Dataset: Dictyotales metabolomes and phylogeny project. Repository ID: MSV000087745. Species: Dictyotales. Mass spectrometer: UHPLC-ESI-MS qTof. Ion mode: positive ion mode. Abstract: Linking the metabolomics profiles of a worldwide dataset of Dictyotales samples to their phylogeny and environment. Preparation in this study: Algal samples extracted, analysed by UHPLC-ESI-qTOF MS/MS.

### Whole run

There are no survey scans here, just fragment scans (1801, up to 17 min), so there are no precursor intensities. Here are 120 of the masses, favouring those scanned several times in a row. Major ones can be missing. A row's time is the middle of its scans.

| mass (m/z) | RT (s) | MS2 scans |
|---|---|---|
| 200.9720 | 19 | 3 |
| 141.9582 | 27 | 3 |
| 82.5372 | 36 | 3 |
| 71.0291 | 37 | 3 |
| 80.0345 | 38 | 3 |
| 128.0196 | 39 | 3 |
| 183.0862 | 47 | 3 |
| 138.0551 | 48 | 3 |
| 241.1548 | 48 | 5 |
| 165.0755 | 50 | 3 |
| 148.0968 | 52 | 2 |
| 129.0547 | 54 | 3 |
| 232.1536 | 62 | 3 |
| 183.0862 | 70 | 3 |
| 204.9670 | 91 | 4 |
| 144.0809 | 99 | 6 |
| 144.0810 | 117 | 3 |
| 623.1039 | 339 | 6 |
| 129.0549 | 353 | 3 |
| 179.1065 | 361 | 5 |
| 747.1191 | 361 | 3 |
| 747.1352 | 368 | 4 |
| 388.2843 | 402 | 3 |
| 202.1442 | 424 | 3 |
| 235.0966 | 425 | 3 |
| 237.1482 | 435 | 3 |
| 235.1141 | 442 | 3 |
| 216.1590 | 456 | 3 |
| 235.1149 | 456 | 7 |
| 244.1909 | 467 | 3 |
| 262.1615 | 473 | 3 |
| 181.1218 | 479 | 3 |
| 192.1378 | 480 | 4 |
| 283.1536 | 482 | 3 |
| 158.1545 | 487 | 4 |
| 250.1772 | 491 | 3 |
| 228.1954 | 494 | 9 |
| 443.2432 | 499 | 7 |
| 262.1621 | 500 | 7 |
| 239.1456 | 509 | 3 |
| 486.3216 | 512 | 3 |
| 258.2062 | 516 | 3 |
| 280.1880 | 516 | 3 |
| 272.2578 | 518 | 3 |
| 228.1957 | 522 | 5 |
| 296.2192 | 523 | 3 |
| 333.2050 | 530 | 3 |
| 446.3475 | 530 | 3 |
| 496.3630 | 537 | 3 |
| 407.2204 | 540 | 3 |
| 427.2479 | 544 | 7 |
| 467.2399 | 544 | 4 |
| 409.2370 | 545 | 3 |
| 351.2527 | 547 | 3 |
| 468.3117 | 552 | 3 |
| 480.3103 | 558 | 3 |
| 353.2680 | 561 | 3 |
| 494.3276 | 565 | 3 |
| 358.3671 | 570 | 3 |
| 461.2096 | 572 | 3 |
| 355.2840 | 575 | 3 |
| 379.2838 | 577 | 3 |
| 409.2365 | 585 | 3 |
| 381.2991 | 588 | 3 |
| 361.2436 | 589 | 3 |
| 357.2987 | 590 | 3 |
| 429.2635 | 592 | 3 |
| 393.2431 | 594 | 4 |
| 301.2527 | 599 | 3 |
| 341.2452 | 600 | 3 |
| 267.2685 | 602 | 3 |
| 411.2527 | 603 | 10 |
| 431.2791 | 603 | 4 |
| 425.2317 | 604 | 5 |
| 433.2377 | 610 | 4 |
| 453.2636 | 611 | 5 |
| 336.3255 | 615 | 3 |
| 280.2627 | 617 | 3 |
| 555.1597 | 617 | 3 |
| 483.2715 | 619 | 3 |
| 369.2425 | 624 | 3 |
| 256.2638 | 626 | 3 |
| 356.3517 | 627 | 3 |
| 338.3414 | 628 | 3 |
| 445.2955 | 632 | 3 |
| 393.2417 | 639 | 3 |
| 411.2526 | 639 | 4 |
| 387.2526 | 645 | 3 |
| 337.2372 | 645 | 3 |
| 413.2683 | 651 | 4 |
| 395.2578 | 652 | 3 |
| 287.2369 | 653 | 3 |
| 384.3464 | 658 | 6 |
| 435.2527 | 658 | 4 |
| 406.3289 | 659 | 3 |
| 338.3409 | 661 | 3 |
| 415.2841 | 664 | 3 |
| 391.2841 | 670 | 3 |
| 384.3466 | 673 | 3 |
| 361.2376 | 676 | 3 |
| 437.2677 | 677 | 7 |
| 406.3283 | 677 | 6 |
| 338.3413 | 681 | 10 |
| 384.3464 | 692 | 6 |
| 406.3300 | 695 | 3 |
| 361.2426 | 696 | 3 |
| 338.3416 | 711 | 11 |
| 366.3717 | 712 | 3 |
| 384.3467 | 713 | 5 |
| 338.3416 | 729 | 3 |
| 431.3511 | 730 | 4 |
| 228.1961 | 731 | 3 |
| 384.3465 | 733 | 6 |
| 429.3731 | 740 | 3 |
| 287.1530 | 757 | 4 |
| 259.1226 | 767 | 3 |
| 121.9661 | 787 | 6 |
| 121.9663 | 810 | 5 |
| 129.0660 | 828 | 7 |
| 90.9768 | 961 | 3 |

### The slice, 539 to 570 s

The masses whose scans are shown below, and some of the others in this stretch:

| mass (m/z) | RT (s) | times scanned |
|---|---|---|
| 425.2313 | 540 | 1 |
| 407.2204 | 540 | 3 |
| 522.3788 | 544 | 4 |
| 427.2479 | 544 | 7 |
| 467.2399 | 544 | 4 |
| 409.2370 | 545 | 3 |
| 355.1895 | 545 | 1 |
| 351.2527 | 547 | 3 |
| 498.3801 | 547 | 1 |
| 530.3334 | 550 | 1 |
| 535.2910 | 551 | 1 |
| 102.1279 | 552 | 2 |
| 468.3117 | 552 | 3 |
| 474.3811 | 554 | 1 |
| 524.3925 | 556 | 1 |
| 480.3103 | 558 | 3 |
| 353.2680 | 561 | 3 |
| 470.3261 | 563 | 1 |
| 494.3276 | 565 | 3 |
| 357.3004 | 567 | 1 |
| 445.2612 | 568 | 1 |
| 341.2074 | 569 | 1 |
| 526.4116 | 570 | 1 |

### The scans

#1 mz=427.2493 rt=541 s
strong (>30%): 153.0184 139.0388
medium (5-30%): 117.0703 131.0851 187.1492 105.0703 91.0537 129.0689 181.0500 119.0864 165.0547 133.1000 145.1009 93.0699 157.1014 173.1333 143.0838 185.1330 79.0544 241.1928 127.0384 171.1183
C26H35O5+; most likely C26H34O5 as [M+H]+. No structure assigned. Confidence 0.80.
Peak assignments: m/z 185.1330 C14H17+; m/z 181.0500 C9H9O4+; m/z 173.1333 C13H17+; m/z 165.0547 C9H9O3+; m/z 157.1014 C12H13+; m/z 153.0184 C7H5O4+; m/z 145.1009 C11H13+; m/z 139.0388 C7H7O3+; m/z 131.0851 C10H11+; m/z 129.0689 C10H9+; m/z 127.0384 C6H7O3+; m/z 119.0864 C9H11+; m/z 117.0703 C9H9+; m/z 105.0703 C8H9+; m/z 93.0699 C7H9+; m/z 91.0537 C7H7+; m/z 79.0544 C6H7+

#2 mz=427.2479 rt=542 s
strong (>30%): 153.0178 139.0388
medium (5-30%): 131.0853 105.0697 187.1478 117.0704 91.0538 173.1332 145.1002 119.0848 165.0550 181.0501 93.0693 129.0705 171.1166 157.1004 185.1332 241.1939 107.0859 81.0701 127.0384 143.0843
C26H35O5+; most likely C26H34O5 as [M+H]+. No structure assigned. Confidence 0.81.
Peak assignments: m/z 241.1939 C18H25+; m/z 187.1478 C14H19+; m/z 185.1332 C14H17+; m/z 181.0501 C9H9O4+; m/z 173.1332 C13H17+; m/z 171.1166 C13H15+; m/z 165.0550 C9H9O3+; m/z 157.1004 C12H13+; m/z 153.0178 C7H5O4+; m/z 145.1002 C11H13+; m/z 139.0388 C7H7O3+; m/z 131.0853 C10H11+; m/z 129.0705 C10H9+; m/z 127.0384 C6H7O3+; m/z 119.0848 C9H11+; m/z 117.0704 C9H9+; m/z 107.0859 C8H11+; m/z 105.0697 C8H9+; m/z 93.0693 C7H9+; m/z 91.0538 C7H7+; m/z 81.0701 C6H9+

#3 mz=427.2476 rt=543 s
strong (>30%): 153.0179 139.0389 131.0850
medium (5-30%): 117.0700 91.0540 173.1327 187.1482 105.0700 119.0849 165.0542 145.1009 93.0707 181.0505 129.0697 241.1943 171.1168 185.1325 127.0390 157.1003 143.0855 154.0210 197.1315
Ion formula C26H35O5+; adduct and structure open. Confidence 0.95.
Peak assignments: m/z 241.1943 C18H25+; m/z 197.1315 C15H17+; m/z 187.1482 C14H19+; m/z 185.1325 C14H17+; m/z 173.1327 C13H17+; m/z 171.1168 C13H15+; m/z 165.0542 C9H9O3+; m/z 157.1003 C12H13+; m/z 153.0179 C7H5O4+; m/z 145.1009 C11H13+; m/z 143.0855 C11H11+; m/z 139.0389 C7H7O3+; m/z 131.0850 C10H11+; m/z 129.0697 C10H9+; m/z 127.0390 C6H7O3+; m/z 119.0849 C9H11+; m/z 117.0700 C9H9+; m/z 105.0700 C8H9+; m/z 93.0707 C7H9+; m/z 91.0540 C7H7+

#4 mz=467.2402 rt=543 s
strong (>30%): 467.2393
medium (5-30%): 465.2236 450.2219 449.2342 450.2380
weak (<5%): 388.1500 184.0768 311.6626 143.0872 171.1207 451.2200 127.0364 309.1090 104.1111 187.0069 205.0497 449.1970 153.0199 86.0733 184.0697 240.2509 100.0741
No formula scored well. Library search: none.

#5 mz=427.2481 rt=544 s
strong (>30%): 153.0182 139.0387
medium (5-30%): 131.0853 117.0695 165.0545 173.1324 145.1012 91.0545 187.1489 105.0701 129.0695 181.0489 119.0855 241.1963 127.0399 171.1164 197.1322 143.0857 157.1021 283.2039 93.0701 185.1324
C26H35O5+; most likely C26H34O5 as [M+H]+. No structure assigned. Confidence 0.81.
Peak assignments: m/z 283.2039 C20H27O+; m/z 241.1963 C18H25+; m/z 197.1322 C15H17+; m/z 187.1489 C14H19+; m/z 185.1324 C14H17+; m/z 181.0489 C9H9O4+; m/z 173.1324 C13H17+; m/z 171.1164 C13H15+; m/z 165.0545 C9H9O3+; m/z 157.1021 C12H13+; m/z 153.0182 C7H5O4+; m/z 145.1012 C11H13+; m/z 143.0857 C11H11+; m/z 139.0387 C7H7O3+; m/z 131.0853 C10H11+; m/z 129.0695 C10H9+; m/z 127.0399 C6H7O3+; m/z 119.0855 C9H11+; m/z 117.0695 C9H9+; m/z 105.0701 C8H9+; m/z 93.0701 C7H9+; m/z 91.0545 C7H7+

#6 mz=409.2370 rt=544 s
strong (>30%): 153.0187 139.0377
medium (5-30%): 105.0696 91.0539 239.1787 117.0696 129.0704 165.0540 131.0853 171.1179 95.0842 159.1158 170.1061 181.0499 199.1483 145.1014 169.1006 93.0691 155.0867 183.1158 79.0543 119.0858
Appears at about the same time as scan 1, and the two masses fit one molecule, C26H34O5, as [M+H]+ there and [M+H-H2O]+ here. So this ion is probably C26H33O4+.
Peak assignments: m/z 239.1787 C18H23+; m/z 199.1483 C15H19+; m/z 183.1158 C14H15+; m/z 181.0499 C9H9O4+; m/z 169.1006 C13H13+; m/z 165.0540 C9H9O3+; m/z 159.1158 C12H15+; m/z 153.0187 C7H5O4+; m/z 145.1014 C11H13+; m/z 131.0853 C10H11+; m/z 129.0704 C10H9+; m/z 119.0858 C9H11+; m/z 117.0696 C9H9+; m/z 105.0696 C8H9+; m/z 93.0691 C7H9+; m/z 91.0539 C7H7+; m/z 79.0543 C6H7+

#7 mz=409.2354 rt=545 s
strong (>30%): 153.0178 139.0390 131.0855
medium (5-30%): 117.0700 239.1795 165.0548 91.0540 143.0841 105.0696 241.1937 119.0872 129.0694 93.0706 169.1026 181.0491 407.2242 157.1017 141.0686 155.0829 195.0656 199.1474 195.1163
Appears at about the same time as scan 1, and together they fit one molecule, C26H34O5, as [M+H]+ there and [M+H-H2O]+ here. So this ion is probably C26H33O4+.
Peak assignments: m/z 241.1937 C18H25+; m/z 239.1795 C18H23+; m/z 199.1474 C15H19+; m/z 195.1163 C15H15+; m/z 195.0656 C10H11O4+; m/z 181.0491 C9H9O4+; m/z 165.0548 C9H9O3+; m/z 157.1017 C12H13+; m/z 153.0178 C7H5O4+; m/z 139.0390 C7H7O3+; m/z 131.0855 C10H11+; m/z 129.0694 C10H9+; m/z 117.0700 C9H9+; m/z 105.0696 C8H9+; m/z 93.0706 C7H9+; m/z 91.0540 C7H7+

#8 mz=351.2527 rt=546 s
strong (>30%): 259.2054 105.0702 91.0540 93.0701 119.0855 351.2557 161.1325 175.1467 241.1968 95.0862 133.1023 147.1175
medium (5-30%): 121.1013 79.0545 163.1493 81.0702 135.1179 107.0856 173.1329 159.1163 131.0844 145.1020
A weak lead: MG 18:4, C21H34O4, [M+H]+. Confidence 0.68.
Peak assignments: m/z 351.2557 C21H35O4+ (precursor); m/z 259.2054 C18H27O+; m/z 173.1329 C13H17+; m/z 161.1325 C12H17+; m/z 159.1163 C12H15+; m/z 147.1175 C11H15+; m/z 145.1020 C11H13+; m/z 121.1013 C9H13+; m/z 119.0855 C9H11+; m/z 107.0856 C8H11+; m/z 105.0702 C8H9+; m/z 95.0862 C7H11+; m/z 93.0701 C7H9+; m/z 91.0540 C7H7+; m/z 81.0702 C6H9+; m/z 79.0545 C6H7+

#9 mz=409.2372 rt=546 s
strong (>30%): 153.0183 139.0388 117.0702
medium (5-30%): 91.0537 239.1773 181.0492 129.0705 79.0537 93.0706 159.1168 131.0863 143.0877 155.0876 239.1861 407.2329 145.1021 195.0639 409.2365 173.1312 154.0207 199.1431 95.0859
Comes out with scan 1, and the two masses fit one molecule, C26H34O5, as [M+H]+ there and [M+H-H2O]+ here. So this ion is probably C26H33O4+.
Peak assignments: m/z 181.0492 C9H9O4+; m/z 159.1168 C12H15+; m/z 153.0183 C7H5O4+; m/z 139.0388 C7H7O3+; m/z 131.0863 C10H11+; m/z 129.0705 C10H9+; m/z 117.0702 C9H9+; m/z 95.0859 C7H11+; m/z 93.0706 C7H9+; m/z 91.0537 C7H7+; m/z 79.0537 C6H7+

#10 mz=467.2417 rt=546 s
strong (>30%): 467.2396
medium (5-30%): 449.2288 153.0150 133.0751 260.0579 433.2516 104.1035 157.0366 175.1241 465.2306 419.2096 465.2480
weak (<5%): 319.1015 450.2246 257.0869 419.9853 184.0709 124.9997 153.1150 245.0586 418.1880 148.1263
Low-mass fragments fit 133.0751 C8H9N2+. No formula scored well. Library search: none.

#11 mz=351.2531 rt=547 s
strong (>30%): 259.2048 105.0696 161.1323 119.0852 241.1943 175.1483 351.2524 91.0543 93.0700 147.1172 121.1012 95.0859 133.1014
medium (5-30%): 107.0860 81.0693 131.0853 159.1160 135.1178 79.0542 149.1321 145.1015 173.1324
Ion formula C21H35O4+; adduct and structure open. Confidence 1.00.
Peak assignments: m/z 351.2524 C21H35O4+ (precursor); m/z 259.2048 C18H27O+; m/z 241.1943 C18H25+; m/z 175.1483 C13H19+; m/z 173.1324 C13H17+; m/z 161.1323 C12H17+; m/z 159.1160 C12H15+; m/z 149.1321 C11H17+; m/z 147.1172 C11H15+; m/z 145.1015 C11H13+; m/z 133.1014 C10H13+; m/z 131.0853 C10H11+; m/z 121.1012 C9H13+; m/z 119.0852 C9H11+; m/z 107.0860 C8H11+; m/z 105.0696 C8H9+; m/z 95.0859 C7H11+; m/z 93.0700 C7H9+; m/z 91.0543 C7H7+; m/z 81.0693 C6H9+; m/z 79.0542 C6H7+

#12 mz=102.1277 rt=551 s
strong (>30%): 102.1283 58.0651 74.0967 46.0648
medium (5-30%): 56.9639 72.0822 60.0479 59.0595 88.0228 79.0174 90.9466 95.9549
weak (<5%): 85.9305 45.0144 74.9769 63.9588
[M+H]+ of C6H15N; best candidate, uncertain: Triethylamine, CCN(CC)CC. Confidence 0.64. Class: Organonitrogen compounds.
Structure candidates for C6H15N [M+H]+, most likely first: Triethylamine, CCN(CC)CC, p=0.64; something else, p=0.36
Peak assignments: m/z 102.1283 C6H16N+ (precursor); m/z 74.0967 C4H12N+; m/z 58.0651 C3H8N+; m/z 46.0648 C2H8N+

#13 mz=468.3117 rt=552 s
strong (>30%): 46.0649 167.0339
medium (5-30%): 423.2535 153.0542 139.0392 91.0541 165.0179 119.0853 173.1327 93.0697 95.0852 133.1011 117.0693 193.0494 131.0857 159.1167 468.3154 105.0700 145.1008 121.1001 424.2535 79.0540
Precursor loses C2H7N to 423.2535. Low-mass fragments fit 173.1327 C13H17+, 159.1167 C12H15+, 145.1008 C11H13+, 139.0392 C7H7O3+, 133.1011 C10H13+, 131.0857 C10H11+, 119.0853 C9H11+, 117.0693 C9H9+, 105.0700 C8H9+, 95.0852 C7H11+, 93.0697 C7H9+, 91.0541 C7H7+, 79.0540 C6H7+, 46.0649 C2H8N+. Possible markers: 91.0541 (benzyl or tropylium). Formula candidates: C26H46NO4S+ 0.48; C29H42NO4+ 0.18. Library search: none.

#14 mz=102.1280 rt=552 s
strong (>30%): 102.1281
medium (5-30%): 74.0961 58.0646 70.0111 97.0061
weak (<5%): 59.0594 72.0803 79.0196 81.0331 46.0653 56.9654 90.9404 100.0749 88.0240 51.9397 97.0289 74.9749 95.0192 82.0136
C6H16N+; most likely C6H15N as [M+H]+. No structure assigned. Confidence 0.71.
Structure candidates for C6H15N [M+H]+, most likely first: Triethylamine, CCN(CC)CC, p=0.36; hexylamine, CCCCCCN, p=0.23; something else, p=0.41
Peak assignments: m/z 102.1281 C6H16N+ (precursor); m/z 74.0961 C4H12N+; m/z 72.0803 C4H10N+; m/z 58.0646 C3H8N+; m/z 46.0653 C2H8N+

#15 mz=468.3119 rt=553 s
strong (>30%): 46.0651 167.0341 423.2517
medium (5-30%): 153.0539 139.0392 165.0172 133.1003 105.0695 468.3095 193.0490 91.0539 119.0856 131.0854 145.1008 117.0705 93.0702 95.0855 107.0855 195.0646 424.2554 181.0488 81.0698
Low-mass fragments fit 145.1008 C11H13+, 139.0392 C7H7O3+, 133.1003 C10H13+, 131.0854 C10H11+, 119.0856 C9H11+, 117.0705 C9H9+, 107.0855 C8H11+, 105.0695 C8H9+, 95.0855 C7H11+, 93.0702 C7H9+, 91.0539 C7H7+, 81.0698 C6H9+, 46.0651 C2H8N+. Formula candidates: C29H42NO4+ 0.29. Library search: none.

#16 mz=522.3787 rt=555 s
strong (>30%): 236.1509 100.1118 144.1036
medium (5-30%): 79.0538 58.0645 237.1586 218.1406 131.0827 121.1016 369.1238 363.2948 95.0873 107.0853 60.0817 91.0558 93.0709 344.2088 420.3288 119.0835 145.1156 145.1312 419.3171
Low-mass fragments fit 121.1016 C9H13+, 107.0853 C8H11+, 100.1118 C6H14N+, 79.0538 C6H7+, 58.0645 C3H8N+. No formula scored well. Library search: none.

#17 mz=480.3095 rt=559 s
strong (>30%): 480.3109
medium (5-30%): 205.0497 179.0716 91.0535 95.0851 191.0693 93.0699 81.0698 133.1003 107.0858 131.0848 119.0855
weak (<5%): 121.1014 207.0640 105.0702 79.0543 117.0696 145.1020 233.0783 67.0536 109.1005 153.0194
Low-mass fragments fit 145.1020 C11H13+, 133.1003 C10H13+, 131.0848 C10H11+, 121.1014 C9H13+, 119.0855 C9H11+, 117.0696 C9H9+, 109.1005 C8H13+, 107.0858 C8H11+, 105.0702 C8H9+, 95.0851 C7H11+, 93.0699 C7H9+, 91.0535 C7H7+, 81.0698 C6H9+, 79.0543 C6H7+, 67.0536 C5H7+. Possible markers: 91.0535 (benzyl or tropylium). No formula scored well. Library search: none.

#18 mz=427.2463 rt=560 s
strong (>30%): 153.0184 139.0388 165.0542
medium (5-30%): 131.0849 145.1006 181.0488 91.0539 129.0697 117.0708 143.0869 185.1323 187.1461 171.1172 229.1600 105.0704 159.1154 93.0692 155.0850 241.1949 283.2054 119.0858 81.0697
C26H35O5+; most likely C26H34O5 as [M+H]+. No structure assigned. Confidence 0.80.
Peak assignments: m/z 283.2054 C20H27O+; m/z 241.1949 C18H25+; m/z 185.1323 C14H17+; m/z 181.0488 C9H9O4+; m/z 171.1172 C13H15+; m/z 165.0542 C9H9O3+; m/z 155.0850 C12H11+; m/z 153.0184 C7H5O4+; m/z 145.1006 C11H13+; m/z 139.0388 C7H7O3+; m/z 131.0849 C10H11+; m/z 129.0697 C10H9+; m/z 119.0858 C9H11+; m/z 117.0708 C9H9+; m/z 105.0704 C8H9+; m/z 93.0692 C7H9+; m/z 91.0539 C7H7+; m/z 81.0697 C6H9+

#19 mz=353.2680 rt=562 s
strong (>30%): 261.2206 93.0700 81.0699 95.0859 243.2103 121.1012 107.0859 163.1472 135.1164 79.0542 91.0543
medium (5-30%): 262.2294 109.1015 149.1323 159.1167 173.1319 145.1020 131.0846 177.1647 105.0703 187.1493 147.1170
Ion formula C21H37O4+; adduct and structure open. Confidence 1.00. Class: Fatty Acyls.
Peak assignments: m/z 262.2294 C18H30O+•; m/z 261.2206 C18H29O+; m/z 243.2103 C18H27+; m/z 173.1319 C13H17+; m/z 163.1472 C12H19+; m/z 159.1167 C12H15+; m/z 149.1323 C11H17+; m/z 147.1170 C11H15+; m/z 145.1020 C11H13+; m/z 135.1164 C10H15+; m/z 131.0846 C10H11+; m/z 121.1012 C9H13+; m/z 109.1015 C8H13+; m/z 107.0859 C8H11+; m/z 105.0703 C8H9+; m/z 95.0859 C7H11+; m/z 93.0700 C7H9+; m/z 91.0543 C7H7+; m/z 81.0699 C6H9+; m/z 79.0542 C6H7+

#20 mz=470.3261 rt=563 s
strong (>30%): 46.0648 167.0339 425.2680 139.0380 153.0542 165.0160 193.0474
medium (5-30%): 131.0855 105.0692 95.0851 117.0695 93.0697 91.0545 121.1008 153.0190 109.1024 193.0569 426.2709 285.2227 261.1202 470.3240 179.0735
Best ion formula, uncertain: C29H44NO4+. Confidence 0.59.
Peak assignments: m/z 470.3240 C29H44NO4+ (precursor); m/z 425.2680 C27H37O4+; m/z 285.2227 C20H29O+; m/z 179.0735 C13H9N+•; m/z 167.0339 C8H7O4+; m/z 153.0542 C8H9O3+; m/z 153.0190 C7H5O4+; m/z 139.0380 C7H7O3+; m/z 131.0855 C10H11+; m/z 121.1008 C9H13+; m/z 117.0695 C9H9+; m/z 105.0692 C8H9+; m/z 95.0851 C7H11+; m/z 93.0697 C7H9+; m/z 91.0545 C7H7+; m/z 46.0648 C2H8N+

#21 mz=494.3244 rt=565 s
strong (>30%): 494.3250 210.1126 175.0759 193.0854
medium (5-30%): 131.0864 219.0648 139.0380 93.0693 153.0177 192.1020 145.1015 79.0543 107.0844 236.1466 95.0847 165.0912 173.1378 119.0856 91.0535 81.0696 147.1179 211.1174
Low-mass fragments fit 145.1015 C11H13+, 119.0856 C9H11+, 95.0847 C7H11+, 93.0693 C7H9+, 91.0535 C7H7+, 81.0696 C6H9+, 79.0543 C6H7+. Possible markers: 91.0535 (benzyl or tropylium). No formula scored well. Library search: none.

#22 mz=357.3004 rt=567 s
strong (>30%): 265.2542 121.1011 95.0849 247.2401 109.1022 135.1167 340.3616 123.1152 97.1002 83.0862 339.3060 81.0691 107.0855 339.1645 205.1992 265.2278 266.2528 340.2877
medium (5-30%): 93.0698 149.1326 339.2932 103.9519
Ion formula C21H41O4+; adduct and structure open. This scan alone may not settle the call.

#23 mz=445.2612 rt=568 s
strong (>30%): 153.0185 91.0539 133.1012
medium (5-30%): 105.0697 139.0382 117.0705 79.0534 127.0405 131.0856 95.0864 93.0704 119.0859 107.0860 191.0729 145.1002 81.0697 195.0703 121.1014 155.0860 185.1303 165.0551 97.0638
Low-mass fragments fit 155.0860 C12H11+, 145.1002 C11H13+, 133.1012 C10H13+, 131.0856 C10H11+, 121.1014 C9H13+, 119.0859 C9H11+, 117.0705 C9H9+, 107.0860 C8H11+, 105.0697 C8H9+, 93.0704 C7H9+, 91.0539 C7H7+, 81.0697 C6H9+, 79.0534 C6H7+. Possible markers: 91.0539 (benzyl or tropylium). No formula scored well. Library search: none.

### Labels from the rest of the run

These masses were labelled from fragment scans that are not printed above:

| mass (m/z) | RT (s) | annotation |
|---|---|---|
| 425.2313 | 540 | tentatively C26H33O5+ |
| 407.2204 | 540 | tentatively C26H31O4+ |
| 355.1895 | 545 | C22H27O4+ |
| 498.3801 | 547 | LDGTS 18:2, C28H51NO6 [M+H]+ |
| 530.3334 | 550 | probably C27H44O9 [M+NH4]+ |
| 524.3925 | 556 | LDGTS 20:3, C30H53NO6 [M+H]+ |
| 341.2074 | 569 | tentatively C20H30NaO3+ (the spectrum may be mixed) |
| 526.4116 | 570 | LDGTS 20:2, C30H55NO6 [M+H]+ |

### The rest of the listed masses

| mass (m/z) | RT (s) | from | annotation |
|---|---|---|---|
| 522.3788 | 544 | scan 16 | unknown |
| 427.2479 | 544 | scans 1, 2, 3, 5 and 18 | probably C26H34O5 [M+H]+ |
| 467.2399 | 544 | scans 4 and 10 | unknown |
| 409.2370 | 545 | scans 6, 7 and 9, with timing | probably [M+H-H2O]+ of the molecule that gives 427.2479 (C26H34O5) |
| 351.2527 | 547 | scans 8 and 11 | tentatively MG 18:4, C21H34O4 [M+H]+ |
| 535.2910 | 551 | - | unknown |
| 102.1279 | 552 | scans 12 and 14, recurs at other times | tentatively Triethylamine, C6H15N [M+H]+, usually a lab contaminant (perhaps background, or a peak's tail) |
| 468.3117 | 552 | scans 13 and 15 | unknown |
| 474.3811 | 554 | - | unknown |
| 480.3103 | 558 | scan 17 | unknown |
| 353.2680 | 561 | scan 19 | C21H37O4+ |
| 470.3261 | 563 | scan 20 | tentatively C29H44NO4+ |
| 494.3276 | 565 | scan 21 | unknown |
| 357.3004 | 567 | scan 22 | probably C21H41O4+ |
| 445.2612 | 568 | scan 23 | unknown |

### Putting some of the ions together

- At 544 s, 2 masses probably come from one molecule, C26H34O5: 427.2479 [M+H]+ and 409.2370 [M+H-H2O]+.